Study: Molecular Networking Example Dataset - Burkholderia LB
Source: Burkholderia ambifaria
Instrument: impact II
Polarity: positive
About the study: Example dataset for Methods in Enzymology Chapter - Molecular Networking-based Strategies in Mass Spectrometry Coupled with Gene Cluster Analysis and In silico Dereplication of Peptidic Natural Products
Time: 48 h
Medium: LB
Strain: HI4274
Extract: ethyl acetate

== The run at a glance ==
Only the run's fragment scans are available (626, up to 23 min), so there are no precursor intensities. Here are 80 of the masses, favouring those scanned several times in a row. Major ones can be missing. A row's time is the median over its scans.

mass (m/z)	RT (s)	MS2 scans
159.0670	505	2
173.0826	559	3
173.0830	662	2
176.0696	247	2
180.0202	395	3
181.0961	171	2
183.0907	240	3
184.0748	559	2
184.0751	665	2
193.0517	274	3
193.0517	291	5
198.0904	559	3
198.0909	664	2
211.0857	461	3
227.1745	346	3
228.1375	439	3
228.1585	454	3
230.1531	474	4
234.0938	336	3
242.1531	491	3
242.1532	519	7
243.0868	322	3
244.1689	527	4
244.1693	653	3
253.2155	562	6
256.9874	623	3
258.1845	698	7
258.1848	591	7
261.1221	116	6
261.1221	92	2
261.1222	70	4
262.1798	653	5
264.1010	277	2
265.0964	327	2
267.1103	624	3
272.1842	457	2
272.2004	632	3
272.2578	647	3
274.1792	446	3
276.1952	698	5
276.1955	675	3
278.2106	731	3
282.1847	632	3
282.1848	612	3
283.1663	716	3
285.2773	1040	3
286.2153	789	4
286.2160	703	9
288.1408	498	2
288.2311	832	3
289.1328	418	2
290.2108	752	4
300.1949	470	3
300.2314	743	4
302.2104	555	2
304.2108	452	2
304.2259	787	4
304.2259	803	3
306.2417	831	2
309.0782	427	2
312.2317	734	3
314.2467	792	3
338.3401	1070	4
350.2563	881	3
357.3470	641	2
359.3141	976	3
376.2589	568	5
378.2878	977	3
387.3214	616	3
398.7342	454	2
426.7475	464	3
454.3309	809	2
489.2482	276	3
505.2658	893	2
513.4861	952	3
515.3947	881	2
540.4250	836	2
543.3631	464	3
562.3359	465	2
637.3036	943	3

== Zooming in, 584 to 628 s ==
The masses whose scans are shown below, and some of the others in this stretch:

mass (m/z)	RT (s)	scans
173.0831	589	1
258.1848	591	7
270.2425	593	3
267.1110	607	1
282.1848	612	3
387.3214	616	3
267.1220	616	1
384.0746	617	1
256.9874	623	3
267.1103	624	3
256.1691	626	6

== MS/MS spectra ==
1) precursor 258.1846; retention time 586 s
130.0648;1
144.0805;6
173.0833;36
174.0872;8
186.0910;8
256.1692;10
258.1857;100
Likely HMHQ, CCCCCCCc1[nH]c2ccccc2c(=O)c1C (C17H23NO, [M+H]+). Likely class: Quinolines and derivatives.
Peaks: 130.0648 C9H8N+; 144.0805 C10H10N+; 173.0833 C11H11NO+•; 186.0910 C12H12NO+ (*CCc1[nH]c2ccccc2c(=O)c1C); 258.1857 C17H24NO+ precursor
Chance of each structure for C17H23NO [M+H]+: HMHQ, CCCCCCCc1[nH]c2ccccc2c(=O)c1C 82%; other 18%

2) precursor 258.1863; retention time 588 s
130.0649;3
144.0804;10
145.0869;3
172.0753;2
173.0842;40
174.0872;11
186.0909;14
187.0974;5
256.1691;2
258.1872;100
Low-mass fragments fit 144.0804 C10H10N+, 130.0649 C9H8N+. Formula: undetermined. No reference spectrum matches.

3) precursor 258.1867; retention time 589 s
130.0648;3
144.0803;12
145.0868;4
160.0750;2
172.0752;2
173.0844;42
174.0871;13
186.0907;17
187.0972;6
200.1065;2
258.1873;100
Low-mass fragments fit 144.0803 C10H10N+, 130.0648 C9H8N+. Formula: undetermined. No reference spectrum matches.

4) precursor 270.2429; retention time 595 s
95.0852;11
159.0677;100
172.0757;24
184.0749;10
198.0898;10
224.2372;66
Ion C16H32NO2+, likely [M+H]+ of C16H31NO2; structure open.

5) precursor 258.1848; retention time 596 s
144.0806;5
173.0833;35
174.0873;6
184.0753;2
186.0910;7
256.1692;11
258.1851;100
Likely HMHQ, CCCCCCCc1[nH]c2ccccc2c(=O)c1C (C17H23NO, [M+H]+). Likely class: Quinolines and derivatives.
Peaks: 144.0806 C10H10N+; 173.0833 C11H11NO+•; 186.0910 C12H12NO+ (*CCc1[nH]c2ccccc2c(=O)c1C); 258.1851 C17H24NO+ precursor
Chance of each structure for C17H23NO [M+H]+: HMHQ, CCCCCCCc1[nH]c2ccccc2c(=O)c1C 82%; other 18%

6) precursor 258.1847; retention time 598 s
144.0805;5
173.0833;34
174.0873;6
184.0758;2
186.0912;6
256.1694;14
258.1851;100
Likely HMHQ, CCCCCCCc1[nH]c2ccccc2c(=O)c1C (C17H23NO, [M+H]+). Likely class: Quinolines and derivatives.
Peaks: 144.0805 C10H10N+; 173.0833 C11H11NO+•; 186.0912 C12H12NO+ (*CCc1[nH]c2ccccc2c(=O)c1C); 258.1851 C17H24NO+ precursor
Chance of each structure for C17H23NO [M+H]+: HMHQ, CCCCCCCc1[nH]c2ccccc2c(=O)c1C 81%; other 19%

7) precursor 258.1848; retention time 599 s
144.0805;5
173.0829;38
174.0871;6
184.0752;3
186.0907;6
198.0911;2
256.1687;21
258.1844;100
Likely HMHQ, CCCCCCCc1[nH]c2ccccc2c(=O)c1C (C17H23NO, [M+H]+). Likely class: Quinolines and derivatives.
Peaks: 144.0805 C10H10N+; 173.0829 C11H11NO+•; 186.0907 C12H12NO+ (*CCc1[nH]c2ccccc2c(=O)c1C); 258.1844 C17H24NO+ precursor
Chance of each structure for C17H23NO [M+H]+: HMHQ, CCCCCCCc1[nH]c2ccccc2c(=O)c1C 81%; other 19%

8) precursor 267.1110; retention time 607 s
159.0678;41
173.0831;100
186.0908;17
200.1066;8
Ion C16H15N2O2+, likely [M+H]+ of C16H14N2O2; structure open.
Peaks: 159.0678 C10H9NO+•; 173.0831 C11H11NO+•; 186.0908 C12H12NO+; 200.1066 C13H14NO+

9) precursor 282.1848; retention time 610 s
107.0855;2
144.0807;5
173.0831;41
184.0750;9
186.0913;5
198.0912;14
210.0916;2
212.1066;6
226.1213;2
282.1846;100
Ion C19H24NO+, likely [M+H]+ of C19H23NO; structure open. Likely class: Quinolines and derivatives.
Peaks: 107.0855 C8H11+; 144.0807 C10H10N+; 173.0831 C11H11NO+•; 184.0750 C12H10NO+; 186.0913 C12H12NO+; 198.0912 C13H12NO+; 210.0916 C14H12NO+; 212.1066 C14H14NO+; 226.1213 C15H16NO+; 282.1846 C19H24NO+ precursor
Chance of each structure for C19H23NO [M+H]+: 3-methyl-2-[(1E,3E)-nona-1,3-dienyl]-1H-quinolin-4-one, CCCCCC=CC=Cc1[nH]c2ccccc2c(=O)c1C 13%; 2-[(2E)-3,7-dimethylocta-2,6-dienyl]-1H-quinolin-4-one, CC(C)=CCCC(C)=CCc1cc(=O)c2ccccc2[nH]1 6%; CCC=CCCC1CCc2cc(=O)c3ccccc3n2C1 5%; CCC=CCC=CCCc1cc(=O)c2ccccc2n1C (in silico) 3%; other 73%

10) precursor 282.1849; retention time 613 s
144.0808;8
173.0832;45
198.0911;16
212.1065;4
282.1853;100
Ion C19H24NO+, likely [M+H]+ of C19H23NO; structure open.
Peaks: 144.0808 C10H10N+; 173.0832 C11H11NO+•; 198.0911 C13H12NO+; 212.1065 C14H14NO+; 282.1853 C19H24NO+ precursor

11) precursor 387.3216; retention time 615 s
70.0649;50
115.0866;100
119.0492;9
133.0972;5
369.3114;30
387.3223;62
Tentatively 3-hydroxyhexadecanoyl ornithine, CCCCCCCCCCCCCC(O)CC(=O)NC(CCCN)C(=O)O or a related isomer (C21H42N2O4, [M+H]+). Likely class: Carboxylic acids and derivatives.
Peaks: 70.0649 C4H8N+; 115.0866 C5H11N2O+; 119.0492 C8H7O+; 133.0972 C5H13N2O2+; 369.3114 C21H41N2O3+; 387.3223 C21H43N2O4+ precursor

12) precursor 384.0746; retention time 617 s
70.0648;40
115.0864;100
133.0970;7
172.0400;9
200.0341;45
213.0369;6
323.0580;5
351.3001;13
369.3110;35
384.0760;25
Low-mass fragments fit 115.0864 C5H11N2O+, 70.0648 C4H8N+. Formula candidates: C17H14N5O4S+, score 0.19. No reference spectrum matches.

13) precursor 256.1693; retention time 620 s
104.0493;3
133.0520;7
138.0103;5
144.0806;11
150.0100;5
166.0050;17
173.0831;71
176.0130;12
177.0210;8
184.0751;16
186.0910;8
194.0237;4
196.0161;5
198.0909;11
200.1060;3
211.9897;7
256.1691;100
Ion formula C17H22NO+; adduct and structure open. Likely class: Quinolines and derivatives.
Peaks: 104.0493 C7H6N+; 144.0806 C10H10N+; 173.0831 C11H11NO+•; 184.0751 C12H10NO+; 186.0910 C12H12NO+; 198.0909 C13H12NO+; 200.1060 C13H14NO+; 256.1691 C17H22NO+ precursor

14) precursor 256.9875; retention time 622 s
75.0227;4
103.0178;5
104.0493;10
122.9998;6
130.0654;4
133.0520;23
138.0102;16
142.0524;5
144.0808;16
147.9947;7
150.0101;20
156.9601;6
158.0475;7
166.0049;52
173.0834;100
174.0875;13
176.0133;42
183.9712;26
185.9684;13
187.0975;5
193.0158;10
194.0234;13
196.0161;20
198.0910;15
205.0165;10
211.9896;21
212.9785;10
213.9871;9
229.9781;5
Tentative composition C10H7Cl2N2O2+.
Peaks: 104.0493 C7H6N+; 122.9998 C7H4Cl+; 133.0520 C8H7NO+•; 138.0102 C7H5ClN+; 150.0101 C8H5ClN+; 156.9601 C7H3Cl2+; 166.0049 C8H5ClNO+; 176.0133 C9H5ClN2+•; 183.9712 C8H4Cl2N+; 193.0158 C9H6ClN2O+; 194.0234 C9H7ClN2O+•; 196.0161 C9H7ClNO2+; 205.0165 C10H6ClN2O+; 211.9896 C9H6Cl2N2+•

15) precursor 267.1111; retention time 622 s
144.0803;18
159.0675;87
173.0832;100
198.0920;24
Tentative composition C16H15N2O2+. A better scan would help confirm this.
Peaks: 144.0803 C10H10N+; 159.0675 C10H9NO+•; 173.0832 C11H11NO+•; 198.0920 C13H12NO+

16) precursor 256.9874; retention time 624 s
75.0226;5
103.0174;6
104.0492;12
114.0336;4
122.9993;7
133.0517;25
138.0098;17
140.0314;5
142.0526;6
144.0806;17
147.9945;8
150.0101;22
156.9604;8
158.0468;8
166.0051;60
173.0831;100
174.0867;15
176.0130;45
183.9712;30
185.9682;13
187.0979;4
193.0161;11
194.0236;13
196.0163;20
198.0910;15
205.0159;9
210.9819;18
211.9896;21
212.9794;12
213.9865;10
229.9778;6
Tentative composition C10H7Cl2N2O2+.
Peaks: 104.0492 C7H6N+; 122.9993 C7H4Cl+; 133.0517 C8H7NO+•; 138.0098 C7H5ClN+; 150.0101 C8H5ClN+; 156.9604 C7H3Cl2+; 166.0051 C8H5ClNO+; 176.0130 C9H5ClN2+•; 183.9712 C8H4Cl2N+; 193.0161 C9H6ClN2O+; 194.0236 C9H7ClN2O+•; 196.0163 C9H7ClNO2+; 205.0159 C10H6ClN2O+; 210.9819 C9H5Cl2N2+; 211.9896 C9H6Cl2N2+•; 229.9778 C9H6Cl2NO2+

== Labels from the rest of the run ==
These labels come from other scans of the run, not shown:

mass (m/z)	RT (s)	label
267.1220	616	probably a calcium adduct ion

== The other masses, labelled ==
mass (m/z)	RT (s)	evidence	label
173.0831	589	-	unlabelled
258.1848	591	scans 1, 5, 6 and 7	likely HMHQ, C17H23NO [M+H]+
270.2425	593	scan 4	probably C16H31NO2 [M+H]+
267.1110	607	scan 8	probably C16H14N2O2 [M+H]+
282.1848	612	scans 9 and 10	probably C19H23NO [M+H]+
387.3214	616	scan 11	tentatively 3-hydroxyhexadecanoyl ornithine or an isomer, C21H42N2O4 [M+H]+
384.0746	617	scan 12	unlabelled
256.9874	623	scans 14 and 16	tentatively C10H7Cl2N2O2+
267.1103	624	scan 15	tentatively C16H15N2O2+
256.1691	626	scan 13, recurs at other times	C17H22NO+ (perhaps background, or a peak's tail)